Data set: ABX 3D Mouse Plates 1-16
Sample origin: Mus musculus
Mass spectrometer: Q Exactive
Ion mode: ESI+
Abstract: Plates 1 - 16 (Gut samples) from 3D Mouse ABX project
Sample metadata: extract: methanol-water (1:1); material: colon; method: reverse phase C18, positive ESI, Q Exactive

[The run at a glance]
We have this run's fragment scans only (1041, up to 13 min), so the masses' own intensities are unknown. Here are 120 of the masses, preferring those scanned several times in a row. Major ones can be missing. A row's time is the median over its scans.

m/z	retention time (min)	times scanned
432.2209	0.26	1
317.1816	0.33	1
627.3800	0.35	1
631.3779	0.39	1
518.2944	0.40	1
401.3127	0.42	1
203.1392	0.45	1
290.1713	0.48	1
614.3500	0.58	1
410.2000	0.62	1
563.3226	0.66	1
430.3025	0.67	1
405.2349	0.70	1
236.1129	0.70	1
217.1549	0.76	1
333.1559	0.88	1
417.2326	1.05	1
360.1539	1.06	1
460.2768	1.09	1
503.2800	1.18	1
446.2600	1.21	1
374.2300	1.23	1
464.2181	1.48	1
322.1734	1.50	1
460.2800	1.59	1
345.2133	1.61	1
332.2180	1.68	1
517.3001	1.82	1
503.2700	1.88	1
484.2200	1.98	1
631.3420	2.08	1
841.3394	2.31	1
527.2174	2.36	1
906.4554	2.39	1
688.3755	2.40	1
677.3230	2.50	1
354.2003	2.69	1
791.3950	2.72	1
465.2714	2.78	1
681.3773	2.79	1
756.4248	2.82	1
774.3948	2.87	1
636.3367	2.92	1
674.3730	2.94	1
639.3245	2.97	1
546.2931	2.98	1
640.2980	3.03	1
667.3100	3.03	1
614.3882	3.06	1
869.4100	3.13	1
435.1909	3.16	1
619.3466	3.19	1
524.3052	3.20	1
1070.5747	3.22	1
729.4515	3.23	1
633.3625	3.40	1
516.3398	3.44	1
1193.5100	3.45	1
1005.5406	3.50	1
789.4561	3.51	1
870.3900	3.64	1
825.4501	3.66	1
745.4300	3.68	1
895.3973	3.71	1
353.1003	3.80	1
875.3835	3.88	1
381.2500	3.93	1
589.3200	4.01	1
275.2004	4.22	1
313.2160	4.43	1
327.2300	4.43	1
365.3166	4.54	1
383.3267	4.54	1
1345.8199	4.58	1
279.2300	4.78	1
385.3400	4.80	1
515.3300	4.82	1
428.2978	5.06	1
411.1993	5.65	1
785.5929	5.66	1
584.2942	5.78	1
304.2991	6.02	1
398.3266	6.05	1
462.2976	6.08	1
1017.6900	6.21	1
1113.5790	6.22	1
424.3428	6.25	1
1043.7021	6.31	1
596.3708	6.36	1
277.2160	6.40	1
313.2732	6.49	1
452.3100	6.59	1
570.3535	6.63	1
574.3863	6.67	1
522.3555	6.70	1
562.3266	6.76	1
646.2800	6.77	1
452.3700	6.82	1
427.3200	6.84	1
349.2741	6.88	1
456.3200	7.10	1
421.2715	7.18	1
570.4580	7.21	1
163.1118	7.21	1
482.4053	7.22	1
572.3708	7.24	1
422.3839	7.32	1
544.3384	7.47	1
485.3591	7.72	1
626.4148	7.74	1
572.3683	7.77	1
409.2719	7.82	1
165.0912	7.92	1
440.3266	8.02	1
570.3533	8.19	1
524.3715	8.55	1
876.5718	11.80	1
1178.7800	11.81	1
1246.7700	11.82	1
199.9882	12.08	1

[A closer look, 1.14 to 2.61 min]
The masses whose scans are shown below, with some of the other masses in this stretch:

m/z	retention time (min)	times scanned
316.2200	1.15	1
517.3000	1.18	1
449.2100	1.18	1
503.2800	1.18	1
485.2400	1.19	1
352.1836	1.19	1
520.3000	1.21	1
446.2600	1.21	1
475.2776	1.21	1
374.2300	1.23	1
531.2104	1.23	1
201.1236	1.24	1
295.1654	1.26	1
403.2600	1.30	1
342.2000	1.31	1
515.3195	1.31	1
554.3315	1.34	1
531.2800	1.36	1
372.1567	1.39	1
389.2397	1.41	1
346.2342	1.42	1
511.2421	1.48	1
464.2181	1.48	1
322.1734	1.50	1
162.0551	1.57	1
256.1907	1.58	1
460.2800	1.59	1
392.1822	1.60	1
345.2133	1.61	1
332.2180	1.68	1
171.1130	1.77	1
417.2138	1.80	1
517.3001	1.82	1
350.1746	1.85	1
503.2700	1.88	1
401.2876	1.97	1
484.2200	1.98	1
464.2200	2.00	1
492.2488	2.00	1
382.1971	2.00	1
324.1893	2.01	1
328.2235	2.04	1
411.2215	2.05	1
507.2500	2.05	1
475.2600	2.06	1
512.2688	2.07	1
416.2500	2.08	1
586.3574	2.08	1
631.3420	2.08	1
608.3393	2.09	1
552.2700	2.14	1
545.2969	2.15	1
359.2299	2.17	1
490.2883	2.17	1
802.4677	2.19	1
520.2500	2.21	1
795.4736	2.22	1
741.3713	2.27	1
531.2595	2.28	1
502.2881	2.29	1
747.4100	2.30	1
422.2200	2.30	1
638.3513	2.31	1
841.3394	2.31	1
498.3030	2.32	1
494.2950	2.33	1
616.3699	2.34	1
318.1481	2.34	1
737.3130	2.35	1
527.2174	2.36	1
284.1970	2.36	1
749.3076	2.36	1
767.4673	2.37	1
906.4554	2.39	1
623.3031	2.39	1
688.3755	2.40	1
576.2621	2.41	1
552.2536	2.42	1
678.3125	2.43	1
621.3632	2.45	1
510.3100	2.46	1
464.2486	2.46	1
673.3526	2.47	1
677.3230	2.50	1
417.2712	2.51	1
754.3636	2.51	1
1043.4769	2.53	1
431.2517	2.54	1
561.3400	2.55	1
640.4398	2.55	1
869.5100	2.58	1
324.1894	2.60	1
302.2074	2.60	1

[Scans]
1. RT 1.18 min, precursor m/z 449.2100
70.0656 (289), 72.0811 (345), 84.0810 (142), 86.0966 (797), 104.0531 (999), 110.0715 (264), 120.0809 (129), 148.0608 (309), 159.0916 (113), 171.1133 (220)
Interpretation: Candidate ion formulas, none certain: C23H33N2O5S+, score 0.55. The first would be C23H32N2O5S as [M+H]+. If C23H33N2O5S+: peaks explained: 171.1133 C8H15N2O2+, 159.0916 C10H11N2+, 148.0608 C5H10NO4+, 120.0809 C8H10N+, 104.0531 C4H10NS+, 86.0966 C5H12N+, 84.0810 C5H10N+, 72.0811 C4H10N+, 70.0656 C4H8N+.

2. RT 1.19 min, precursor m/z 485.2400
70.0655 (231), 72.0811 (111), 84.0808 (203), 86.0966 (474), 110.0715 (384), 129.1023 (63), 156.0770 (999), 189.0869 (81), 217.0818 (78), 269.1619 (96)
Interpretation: Fragments with one fitting formula: 156.0770 C6H10N3O2+, 110.0715 C5H8N3+, 86.0966 C5H12N+, 84.0808 C5H10N+, 72.0811 C4H10N+, 70.0655 C4H8N+. Possible markers: 110.0715 (histidine immonium), 86.0966 (leucine or isoleucine immonium), 84.0808 (lysine or pipecolate immonium). Candidate ion formulas, none certain: C25H33N4O6+, score 0.32.

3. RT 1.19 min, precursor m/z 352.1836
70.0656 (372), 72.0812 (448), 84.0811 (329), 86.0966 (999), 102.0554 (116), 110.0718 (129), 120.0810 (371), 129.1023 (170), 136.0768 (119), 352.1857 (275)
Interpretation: Likely formula C15H27N3O5 ([M+Na]+, ion C15H27N3NaO5+). A better scan would help confirm this.
Annotated peaks: 70.0656 C4H8N+ | 72.0812 C4H10N+ | 84.0811 C5H10N+ | 86.0966 C5H12N+ | 102.0554 C4H8NO2+ | 110.0718 C5H8N3+ | 120.0810 C8H10N+ | 136.0768 C8H10NO+ | 352.1857 C15H27N3NaO5+ (precursor)

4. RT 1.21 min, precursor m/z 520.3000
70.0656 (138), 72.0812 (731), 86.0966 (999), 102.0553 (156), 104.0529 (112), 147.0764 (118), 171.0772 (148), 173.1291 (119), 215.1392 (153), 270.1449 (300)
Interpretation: Tentative composition C22H42N5O9+. A better scan would help confirm this.
Annotated peaks: 70.0656 C4H8N+ | 72.0812 C4H10N+ | 86.0966 C5H12N+ | 102.0553 C4H8NO2+ | 147.0764 C5H11N2O3+ | 171.0772 C7H11N2O3+ | 173.1291 C8H17N2O2+ | 215.1392 C10H19N2O3+ | 270.1449 C12H20N3O4+

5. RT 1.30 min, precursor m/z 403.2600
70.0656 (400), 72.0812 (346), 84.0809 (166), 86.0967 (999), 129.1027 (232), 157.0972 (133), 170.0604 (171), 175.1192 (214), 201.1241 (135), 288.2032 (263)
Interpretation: Fragments with one fitting formula: 157.0972 C7H13N2O2+, 86.0967 C5H12N+, 84.0809 C5H10N+, 72.0812 C4H10N+, 70.0656 C4H8N+. Possible markers: 86.0967 (leucine or isoleucine immonium), 84.0809 (lysine or pipecolate immonium), 70.0656 (proline immonium). Candidate ion formulas, none certain: C23H35N2O4+, score 0.22.

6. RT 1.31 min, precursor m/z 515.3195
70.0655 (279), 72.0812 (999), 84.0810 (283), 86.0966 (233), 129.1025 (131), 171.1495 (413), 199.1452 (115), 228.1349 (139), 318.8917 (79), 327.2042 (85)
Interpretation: Likely formula C23H42N6O7 ([M+H]+, ion C23H43N6O7+). Likely class: Carboxylic acids and derivatives.
Structure candidates for C23H42N6O7 [M+H]+, most likely first: CC(NC(=O)C(NC(=O)C(C)NC(=O)CNC(=O)C(NC(=O)C(N)C(C)C)C(C)C)C(C)C)C(=O)O (in silico) 0.13 | other 0.87
Annotated peaks: 70.0655 C4H8N+ | 72.0812 C4H10N+ | 84.0810 C5H10N+ | 86.0966 C5H12N+ | 171.1495 C9H19N2O+ | 199.1452 C10H19N2O2+ | 228.1349 C10H18N3O3+ | 327.2042 C15H27N4O4+

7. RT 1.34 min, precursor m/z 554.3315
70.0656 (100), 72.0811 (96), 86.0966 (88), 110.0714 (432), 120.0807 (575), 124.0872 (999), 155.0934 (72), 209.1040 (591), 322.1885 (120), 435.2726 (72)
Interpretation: Likely formula C25H43N7O7 ([M+H]+, ion C25H44N7O7+).
Annotated peaks: 70.0656 C4H8N+ | 72.0811 C4H10N+ | 86.0966 C5H12N+ | 110.0714 C5H8N3+ | 120.0807 C8H10N+ | 124.0872 C6H10N3+ | 155.0934 C6H11N4O+ | 209.1040 C9H13N4O2+ | 322.1885 C15H24N5O3+ | 435.2726 C21H35N6O4+

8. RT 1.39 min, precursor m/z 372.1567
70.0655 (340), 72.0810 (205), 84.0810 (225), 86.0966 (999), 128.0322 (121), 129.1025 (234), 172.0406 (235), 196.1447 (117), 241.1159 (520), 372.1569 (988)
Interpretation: [M+Na]+ of C14H27N3O5S; a weak lead is Leu-Ser-Met, CSCCC(NC(=O)C(CO)NC(=O)C(N)CC(C)C)C(=O)O or something close to it. Likely class: Carboxylic acids and derivatives. Another ion of the same compound would help confirm this.
Annotated peaks: 70.0655 C4H8N+ | 72.0810 C4H10N+ | 84.0810 C5H10N+ | 86.0966 C5H12N+ | 128.0322 C3H7NNaO3+ | 172.0406 C5H11NNaO2S+ | 196.1447 C10H18N3O+ | 241.1159 C9H18N2NaO4+ | 372.1569 C14H27N3NaO5S+ (precursor)

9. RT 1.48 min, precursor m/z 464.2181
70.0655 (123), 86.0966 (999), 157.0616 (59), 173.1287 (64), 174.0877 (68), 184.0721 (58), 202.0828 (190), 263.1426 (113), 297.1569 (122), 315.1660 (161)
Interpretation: Likely formula C18H33N5O7S ([M+H]+, ion C18H34N5O7S+). Likely class: Polypeptides.
Structure candidates for C18H33N5O7S [M+H]+, most likely first: CCC(C)C(NC(=O)C(CO)NC(=O)C(N)CC(N)=O)C(=O)NC(CCSC)C(=O)O (in silico) 0.10 | CSCCC(NC(=O)C(CC(C)C)NC(=O)C(CO)NC(=O)C(N)CC(N)=O)C(=O)O (in silico) 0.06 | other 0.84
Annotated peaks: 70.0655 C4H8N+ | 86.0966 C5H12N+ | 157.0616 C6H9N2O3+ | 173.1287 C8H17N2O2+ | 174.0877 C6H12N3O3+ | 202.0828 C7H12N3O4+ | 263.1426 C11H23N2O3S+ | 297.1569 C13H21N4O4+ | 315.1660 C13H23N4O5+

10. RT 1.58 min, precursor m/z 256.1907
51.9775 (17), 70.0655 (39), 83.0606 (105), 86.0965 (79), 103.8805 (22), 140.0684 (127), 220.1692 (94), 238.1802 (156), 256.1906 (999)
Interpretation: Tentative composition C14H26NO3+.
Annotated peaks: 70.0655 C4H8N+ | 86.0965 C5H12N+ | 220.1692 C14H22NO+ loss of 2 H2O | 238.1802 C14H24NO2+ loss of H2O | 256.1906 C14H26NO3+ (precursor)

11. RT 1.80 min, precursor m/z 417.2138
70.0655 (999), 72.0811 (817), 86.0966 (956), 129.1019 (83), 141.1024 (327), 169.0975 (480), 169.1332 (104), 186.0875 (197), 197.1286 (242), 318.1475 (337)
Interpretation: Fragments with one fitting formula: 169.0975 C8H13N2O2+, 141.1024 C7H13N2O+, 86.0966 C5H12N+, 72.0811 C4H10N+, 70.0655 C4H8N+. Possible markers: 86.0966 (leucine or isoleucine immonium), 70.0655 (proline immonium). Candidate ion formulas, none certain: C21H29N4O5+, score 0.34.

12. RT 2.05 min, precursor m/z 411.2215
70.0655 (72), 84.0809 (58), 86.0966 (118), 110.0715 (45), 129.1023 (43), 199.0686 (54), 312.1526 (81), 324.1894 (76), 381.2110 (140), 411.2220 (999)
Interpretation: Neutral losses: CH2O to 381.2110. Fragments with one fitting formula: 110.0715 C5H8N3+, 86.0966 C5H12N+, 84.0809 C5H10N+, 70.0655 C4H8N+. Possible markers: 110.0715 (histidine immonium), 86.0966 (leucine or isoleucine immonium), 84.0809 (lysine or pipecolate immonium).

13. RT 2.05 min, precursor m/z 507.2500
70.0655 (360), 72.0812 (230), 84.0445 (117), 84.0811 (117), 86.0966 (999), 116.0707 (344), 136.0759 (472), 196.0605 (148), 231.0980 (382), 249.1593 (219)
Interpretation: Fragments with one fitting formula: 136.0759 C8H10NO+, 116.0707 C5H10NO2+, 86.0966 C5H12N+, 84.0811 C5H10N+, 84.0445 C4H6NO+, 72.0812 C4H10N+, 70.0655 C4H8N+. Possible markers: 136.0759 (tyrosine immonium), 86.0966 (leucine or isoleucine immonium), 70.0655 (proline immonium). Candidate ion formulas, none certain: C29H35N2O6+, score 0.13.

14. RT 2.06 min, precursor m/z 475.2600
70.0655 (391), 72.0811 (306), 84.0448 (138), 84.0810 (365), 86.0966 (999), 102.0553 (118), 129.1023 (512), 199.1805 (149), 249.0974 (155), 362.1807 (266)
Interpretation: Fragments with one fitting formula: 102.0553 C4H8NO2+, 86.0966 C5H12N+, 84.0810 C5H10N+, 84.0448 C4H6NO+, 72.0811 C4H10N+, 70.0655 C4H8N+. Possible markers: 86.0966 (leucine or isoleucine immonium), 84.0810 (lysine or pipecolate immonium), 70.0655 (proline immonium).

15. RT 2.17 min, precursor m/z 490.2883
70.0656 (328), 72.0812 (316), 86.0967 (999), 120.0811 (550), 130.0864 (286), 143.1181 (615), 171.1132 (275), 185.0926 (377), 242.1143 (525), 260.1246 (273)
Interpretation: Likely formula C21H39N5O8 ([M+H]+, ion C21H40N5O8+).
Annotated peaks: 70.0656 C4H8N+ | 72.0812 C4H10N+ | 86.0967 C5H12N+ | 120.0811 C8H10N+ | 130.0864 C6H12NO2+ | 143.1181 C7H15N2O+ | 171.1132 C8H15N2O2+ | 185.0926 C8H13N2O3+ | 242.1143 C10H16N3O4+ | 260.1246 C10H18N3O5+

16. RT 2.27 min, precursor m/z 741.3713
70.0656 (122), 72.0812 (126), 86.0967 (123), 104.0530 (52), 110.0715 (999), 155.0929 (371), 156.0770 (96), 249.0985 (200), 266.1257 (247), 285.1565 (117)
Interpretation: Likely formula C31H52N10O9S ([M+H]+, ion C31H53N10O9S+). Likely class: Carboxylic acids and derivatives.
Annotated peaks: 70.0656 C4H8N+ | 72.0812 C4H10N+ | 86.0967 C5H12N+ | 104.0530 C4H10NS+ | 110.0715 C5H8N3+ | 155.0929 C6H11N4O+ | 156.0770 C6H10N3O2+ | 266.1257 C11H16N5O3+

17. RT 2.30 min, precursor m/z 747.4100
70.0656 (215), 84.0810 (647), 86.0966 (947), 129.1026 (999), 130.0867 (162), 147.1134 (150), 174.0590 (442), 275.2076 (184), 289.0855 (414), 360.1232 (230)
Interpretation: Likely formula C32H58N8O10S ([M+H]+, ion C32H59N8O10S+). Likely class: Polypeptides.
Annotated peaks: 70.0656 C4H8N+ | 84.0810 C5H10N+ | 86.0966 C5H12N+ | 130.0867 C6H12NO2+ | 147.1134 C6H15N2O2+ | 174.0590 C7H12NO2S+ | 275.2076 C12H27N4O3+

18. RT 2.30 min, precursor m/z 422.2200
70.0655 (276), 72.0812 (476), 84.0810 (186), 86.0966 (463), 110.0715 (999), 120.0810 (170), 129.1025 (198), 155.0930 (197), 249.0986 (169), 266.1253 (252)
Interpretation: Fragments with one fitting formula: 155.0930 C6H11N4O+, 120.0810 C8H10N+, 110.0715 C5H8N3+, 86.0966 C5H12N+, 84.0810 C5H10N+, 72.0812 C4H10N+, 70.0655 C4H8N+. Possible markers: 120.0810 (phenylalanine immonium), 110.0715 (histidine immonium), 86.0966 (leucine or isoleucine immonium).

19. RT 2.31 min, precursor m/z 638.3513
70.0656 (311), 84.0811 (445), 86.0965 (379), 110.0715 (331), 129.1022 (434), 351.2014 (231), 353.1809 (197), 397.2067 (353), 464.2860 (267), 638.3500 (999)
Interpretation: Tentative composition C27H49N7NaO9+. Another ion of the same compound would help confirm this.
Annotated peaks: 70.0656 C4H8N+ | 84.0811 C5H10N+ | 86.0965 C5H12N+ | 110.0715 C5H8N3+ | 397.2067 C16H30N4NaO6+ | 638.3500 C27H49N7NaO9+ (precursor)

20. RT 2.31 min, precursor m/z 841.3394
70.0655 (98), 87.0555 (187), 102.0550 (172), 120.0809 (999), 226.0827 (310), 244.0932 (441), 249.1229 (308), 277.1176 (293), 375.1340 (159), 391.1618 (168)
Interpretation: Fragments with one fitting formula: 120.0809 C8H10N+, 102.0550 C4H8NO2+, 87.0555 C3H7N2O+, 70.0655 C4H8N+. Possible markers: 120.0809 (phenylalanine immonium).

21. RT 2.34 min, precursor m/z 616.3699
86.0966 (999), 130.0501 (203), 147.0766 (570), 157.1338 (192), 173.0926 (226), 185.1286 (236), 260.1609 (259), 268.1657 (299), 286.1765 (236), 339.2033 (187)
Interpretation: Likely formula C27H49N7O9 ([M+H]+, ion C27H50N7O9+).
Annotated peaks: 86.0966 C5H12N+ | 130.0501 C5H8NO3+ | 147.0766 C5H11N2O3+ | 157.1338 C8H17N2O+ | 173.0926 C7H13N2O3+ | 185.1286 C9H17N2O2+ | 260.1609 C11H22N3O4+ | 268.1657 C13H22N3O3+ | 286.1765 C13H24N3O4+

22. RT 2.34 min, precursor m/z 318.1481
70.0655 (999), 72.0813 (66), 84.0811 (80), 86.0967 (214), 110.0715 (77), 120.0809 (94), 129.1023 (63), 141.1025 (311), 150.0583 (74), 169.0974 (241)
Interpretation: [M+H]+ of C13H23N3O4S; a weak lead is Pro-Ala-Met, CSCCC(NC(=O)C(C)NC(=O)C1CCCN1)C(=O)O or something close to it. Likely class: Carboxylic acids and derivatives.
Annotated peaks: 70.0655 C4H8N+ | 72.0813 C4H10N+ | 84.0811 C5H10N+ | 86.0967 C5H12N+ | 110.0715 C5H8N3+ | 120.0809 C8H10N+ | 141.1025 C7H13N2O+ | 150.0583 C5H12NO2S+ | 169.0974 C8H13N2O2+

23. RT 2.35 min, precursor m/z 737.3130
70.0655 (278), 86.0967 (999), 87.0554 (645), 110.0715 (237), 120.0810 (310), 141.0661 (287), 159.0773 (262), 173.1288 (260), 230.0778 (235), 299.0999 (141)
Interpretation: Fragments with one fitting formula: 173.1288 C8H17N2O2+, 159.0773 C6H11N2O3+, 141.0661 C6H9N2O2+, 120.0810 C8H10N+, 110.0715 C5H8N3+, 87.0554 C3H7N2O+, 86.0967 C5H12N+, 70.0655 C4H8N+. Possible markers: 120.0810 (phenylalanine immonium), 110.0715 (histidine immonium), 86.0967 (leucine or isoleucine immonium).

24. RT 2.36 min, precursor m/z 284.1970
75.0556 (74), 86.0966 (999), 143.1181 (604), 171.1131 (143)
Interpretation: Tentative composition C14H26N3O3+. Another ion of the same compound would help confirm this.
Annotated peaks: 75.0556 C2H7N2O+ | 86.0966 C5H12N+ | 143.1181 C7H15N2O+ | 171.1131 C8H15N2O2+

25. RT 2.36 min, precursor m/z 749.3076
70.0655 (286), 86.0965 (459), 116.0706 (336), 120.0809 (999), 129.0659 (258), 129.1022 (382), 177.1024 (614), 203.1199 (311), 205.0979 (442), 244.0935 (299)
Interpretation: Tentative composition C32H45N8O13+.
Annotated peaks: 70.0655 C4H8N+ | 86.0965 C5H12N+ | 116.0706 C5H10NO2+ | 120.0809 C8H10N+ | 129.0659 C5H9N2O2+ | 177.1024 C10H13N2O+ | 205.0979 C11H13N2O2+ | 244.0935 C9H14N3O5+

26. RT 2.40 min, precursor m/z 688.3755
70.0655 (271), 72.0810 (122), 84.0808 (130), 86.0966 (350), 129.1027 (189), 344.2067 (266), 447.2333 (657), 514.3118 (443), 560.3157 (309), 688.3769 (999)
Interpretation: Likely formula C30H51N9O8 ([M+Na]+, ion C30H51N9NaO8+).
Annotated peaks: 70.0655 C4H8N+ | 72.0810 C4H10N+ | 84.0808 C5H10N+ | 86.0966 C5H12N+ | 688.3769 C30H51N9NaO8+ (precursor)

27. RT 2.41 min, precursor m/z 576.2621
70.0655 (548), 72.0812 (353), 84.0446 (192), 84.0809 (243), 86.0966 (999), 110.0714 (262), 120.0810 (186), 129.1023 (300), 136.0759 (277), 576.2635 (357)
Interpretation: Fragments with one fitting formula: 136.0759 C8H10NO+, 120.0810 C8H10N+, 110.0714 C5H8N3+, 86.0966 C5H12N+, 84.0809 C5H10N+, 84.0446 C4H6NO+, 72.0812 C4H10N+, 70.0655 C4H8N+. Possible markers: 136.0759 (tyrosine immonium), 120.0810 (phenylalanine immonium), 110.0714 (histidine immonium).

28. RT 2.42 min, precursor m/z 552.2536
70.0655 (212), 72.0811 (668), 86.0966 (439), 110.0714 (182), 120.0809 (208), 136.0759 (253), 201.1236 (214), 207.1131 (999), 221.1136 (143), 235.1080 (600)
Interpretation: Fragments with one fitting formula: 136.0759 C8H10NO+, 120.0809 C8H10N+, 110.0714 C5H8N3+, 86.0966 C5H12N+, 72.0811 C4H10N+, 70.0655 C4H8N+. Possible markers: 136.0759 (tyrosine immonium), 120.0809 (phenylalanine immonium), 110.0714 (histidine immonium).

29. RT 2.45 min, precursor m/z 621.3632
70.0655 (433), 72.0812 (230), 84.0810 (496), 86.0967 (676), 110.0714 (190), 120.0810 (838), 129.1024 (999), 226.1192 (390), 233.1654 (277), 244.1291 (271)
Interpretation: Likely formula C30H48N6O8 ([M+H]+, ion C30H49N6O8+).
Annotated peaks: 70.0655 C4H8N+ | 72.0812 C4H10N+ | 84.0810 C5H10N+ | 86.0967 C5H12N+ | 110.0714 C5H8N3+ | 120.0810 C8H10N+ | 226.1192 C10H16N3O3+ | 233.1654 C14H21N2O+ | 244.1291 C10H18N3O4+

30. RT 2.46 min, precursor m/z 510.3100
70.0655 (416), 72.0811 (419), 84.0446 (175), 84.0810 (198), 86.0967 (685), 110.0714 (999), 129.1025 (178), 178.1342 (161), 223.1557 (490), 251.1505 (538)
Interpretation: Fragments with one fitting formula: 110.0714 C5H8N3+, 86.0967 C5H12N+, 84.0810 C5H10N+, 84.0446 C4H6NO+, 72.0811 C4H10N+, 70.0655 C4H8N+. Possible markers: 110.0714 (histidine immonium), 86.0967 (leucine or isoleucine immonium), 84.0810 (lysine or pipecolate immonium).

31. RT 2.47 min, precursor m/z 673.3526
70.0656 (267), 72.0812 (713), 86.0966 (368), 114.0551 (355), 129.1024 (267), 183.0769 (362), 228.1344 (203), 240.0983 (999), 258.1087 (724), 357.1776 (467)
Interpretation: Likely formula C28H48N8O11 ([M+H]+, ion C28H49N8O11+).
Annotated peaks: 70.0656 C4H8N+ | 72.0812 C4H10N+ | 86.0966 C5H12N+ | 114.0551 C5H8NO2+ | 183.0769 C8H11N2O3+ | 228.1344 C10H18N3O3+ | 240.0983 C10H14N3O4+ | 258.1087 C10H16N3O5+

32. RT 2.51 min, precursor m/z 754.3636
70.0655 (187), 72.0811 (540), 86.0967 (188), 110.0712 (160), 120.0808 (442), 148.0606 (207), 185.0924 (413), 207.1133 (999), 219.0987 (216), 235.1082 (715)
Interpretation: Likely formula C33H51N7O13 ([M+H]+, ion C33H52N7O13+). Likely class: Carboxylic acids and derivatives.
Annotated peaks: 70.0655 C4H8N+ | 72.0811 C4H10N+ | 86.0967 C5H12N+ | 110.0712 C5H8N3+ | 120.0808 C8H10N+ | 148.0606 C5H10NO4+ | 185.0924 C8H13N2O3+ | 207.1133 C11H15N2O2+ | 235.1082 C12H15N2O3+

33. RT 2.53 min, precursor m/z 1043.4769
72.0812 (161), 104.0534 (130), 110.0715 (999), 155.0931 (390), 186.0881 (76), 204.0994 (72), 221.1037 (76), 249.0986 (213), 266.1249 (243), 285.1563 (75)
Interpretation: Tentative composition C42H71N14O13S2+.
Annotated peaks: 72.0812 C4H10N+ | 104.0534 C4H10NS+ | 110.0715 C5H8N3+ | 155.0931 C6H11N4O+ | 186.0881 C7H12N3O3+ | 204.0994 C8H10N7+

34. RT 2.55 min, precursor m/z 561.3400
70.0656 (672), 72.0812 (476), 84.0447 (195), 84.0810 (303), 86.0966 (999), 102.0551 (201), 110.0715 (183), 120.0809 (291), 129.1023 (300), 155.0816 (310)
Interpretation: Fragments with one fitting formula: 155.0816 C7H11N2O2+, 120.0809 C8H10N+, 110.0715 C5H8N3+, 102.0551 C4H8NO2+, 86.0966 C5H12N+, 84.0810 C5H10N+, 84.0447 C4H6NO+, 72.0812 C4H10N+, 70.0656 C4H8N+. Possible markers: 120.0809 (phenylalanine immonium), 110.0715 (histidine immonium), 86.0966 (leucine or isoleucine immonium). Candidate ion formulas, none certain: C28H45N6O6+, score 0.19.

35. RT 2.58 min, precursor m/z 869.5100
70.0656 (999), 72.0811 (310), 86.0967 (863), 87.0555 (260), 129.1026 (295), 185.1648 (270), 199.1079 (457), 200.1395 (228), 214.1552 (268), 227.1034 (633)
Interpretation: Tentative composition C39H69N10O12+.
Annotated peaks: 70.0656 C4H8N+ | 72.0811 C4H10N+ | 86.0967 C5H12N+ | 87.0555 C3H7N2O+ | 185.1648 C10H21N2O+ | 199.1079 C9H15N2O3+ | 200.1395 C9H18N3O2+ | 214.1552 C10H20N3O2+

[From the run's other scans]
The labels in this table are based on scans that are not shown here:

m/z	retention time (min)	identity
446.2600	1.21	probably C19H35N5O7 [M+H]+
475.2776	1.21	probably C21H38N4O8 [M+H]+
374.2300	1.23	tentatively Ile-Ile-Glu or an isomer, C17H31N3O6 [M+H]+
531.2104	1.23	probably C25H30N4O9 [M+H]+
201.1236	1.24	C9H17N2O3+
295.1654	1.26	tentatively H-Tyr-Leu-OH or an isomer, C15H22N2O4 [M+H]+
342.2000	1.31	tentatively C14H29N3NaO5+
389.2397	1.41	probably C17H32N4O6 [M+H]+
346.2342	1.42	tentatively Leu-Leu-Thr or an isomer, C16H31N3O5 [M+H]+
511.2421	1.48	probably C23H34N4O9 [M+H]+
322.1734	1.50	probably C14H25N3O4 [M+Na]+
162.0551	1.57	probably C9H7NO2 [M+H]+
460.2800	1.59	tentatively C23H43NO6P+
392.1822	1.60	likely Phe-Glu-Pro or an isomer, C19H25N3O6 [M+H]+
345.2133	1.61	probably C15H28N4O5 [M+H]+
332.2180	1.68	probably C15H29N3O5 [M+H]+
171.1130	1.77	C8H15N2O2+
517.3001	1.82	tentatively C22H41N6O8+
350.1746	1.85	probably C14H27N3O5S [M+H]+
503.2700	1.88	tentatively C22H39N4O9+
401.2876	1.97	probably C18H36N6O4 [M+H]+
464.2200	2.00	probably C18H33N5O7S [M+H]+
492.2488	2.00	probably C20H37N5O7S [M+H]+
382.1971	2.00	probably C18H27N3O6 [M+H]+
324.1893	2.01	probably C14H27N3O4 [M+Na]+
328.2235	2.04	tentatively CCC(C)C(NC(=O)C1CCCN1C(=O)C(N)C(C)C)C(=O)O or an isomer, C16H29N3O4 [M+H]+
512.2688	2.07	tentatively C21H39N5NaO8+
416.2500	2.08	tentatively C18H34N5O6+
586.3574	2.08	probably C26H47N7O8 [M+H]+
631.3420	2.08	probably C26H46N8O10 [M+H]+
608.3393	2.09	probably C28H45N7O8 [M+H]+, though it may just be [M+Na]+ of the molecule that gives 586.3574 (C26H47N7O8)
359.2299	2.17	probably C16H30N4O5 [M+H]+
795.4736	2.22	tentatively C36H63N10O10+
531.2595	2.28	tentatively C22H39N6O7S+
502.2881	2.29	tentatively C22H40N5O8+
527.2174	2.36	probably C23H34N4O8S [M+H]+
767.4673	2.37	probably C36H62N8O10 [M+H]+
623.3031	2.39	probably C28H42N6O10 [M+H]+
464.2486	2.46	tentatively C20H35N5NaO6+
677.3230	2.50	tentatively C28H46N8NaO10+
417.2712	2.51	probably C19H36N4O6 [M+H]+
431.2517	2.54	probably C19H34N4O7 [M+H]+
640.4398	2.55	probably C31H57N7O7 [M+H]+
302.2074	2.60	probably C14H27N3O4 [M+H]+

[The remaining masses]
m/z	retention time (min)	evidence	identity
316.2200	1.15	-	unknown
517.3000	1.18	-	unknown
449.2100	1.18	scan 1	unknown
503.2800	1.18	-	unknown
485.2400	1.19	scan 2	unknown
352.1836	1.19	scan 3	probably C15H27N3O5 [M+Na]+
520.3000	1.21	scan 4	tentatively C22H42N5O9+
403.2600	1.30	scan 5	unknown
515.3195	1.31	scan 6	probably C23H42N6O7 [M+H]+
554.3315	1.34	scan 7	probably C25H43N7O7 [M+H]+
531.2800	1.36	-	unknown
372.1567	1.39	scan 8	tentatively Leu-Ser-Met or an isomer, C14H27N3O5S [M+Na]+
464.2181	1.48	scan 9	probably C18H33N5O7S [M+H]+
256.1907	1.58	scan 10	tentatively C14H26NO3+
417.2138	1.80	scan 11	unknown
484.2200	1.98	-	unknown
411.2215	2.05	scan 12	unknown
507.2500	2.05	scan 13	unknown
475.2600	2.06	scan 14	unknown
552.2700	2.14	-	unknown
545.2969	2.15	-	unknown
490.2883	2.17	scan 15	probably C21H39N5O8 [M+H]+
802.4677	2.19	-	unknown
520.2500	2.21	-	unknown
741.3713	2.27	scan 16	probably C31H52N10O9S [M+H]+
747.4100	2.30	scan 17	probably C32H58N8O10S [M+H]+
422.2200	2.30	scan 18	unknown
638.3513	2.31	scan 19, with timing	probably [M+Na]+ of the molecule that gives 616.3699 (C27H49N7O9)
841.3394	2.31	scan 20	unknown
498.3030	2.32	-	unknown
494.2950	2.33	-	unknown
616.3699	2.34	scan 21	probably C27H49N7O9 [M+H]+
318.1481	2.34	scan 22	tentatively Pro-Ala-Met or an isomer, C13H23N3O4S [M+H]+
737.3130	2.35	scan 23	unknown
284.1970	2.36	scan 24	tentatively C14H26N3O3+
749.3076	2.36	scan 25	tentatively C32H45N8O13+
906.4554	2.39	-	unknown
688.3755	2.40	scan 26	probably C30H51N9O8 [M+Na]+
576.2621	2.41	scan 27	unknown
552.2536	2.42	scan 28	unknown
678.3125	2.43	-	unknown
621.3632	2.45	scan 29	probably C30H48N6O8 [M+H]+
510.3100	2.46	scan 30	unknown
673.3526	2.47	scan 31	probably C28H48N8O11 [M+H]+
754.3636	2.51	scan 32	probably C33H51N7O13 [M+H]+
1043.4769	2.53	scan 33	tentatively C42H71N14O13S2+
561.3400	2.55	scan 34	unknown
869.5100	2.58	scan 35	tentatively C39H69N10O12+
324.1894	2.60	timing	probably [M+Na]+ of the molecule that gives 302.2074 (C14H27N3O4)

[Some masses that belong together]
- At 2.34 min, 2 masses probably come from one molecule, C27H49N7O9: 616.3699 [M+H]+ and 638.3513 [M+Na]+.
- At 2.60 min, 2 masses probably come from one molecule, C14H27N3O4: 302.2074 [M+H]+ and 324.1894 [M+Na]+.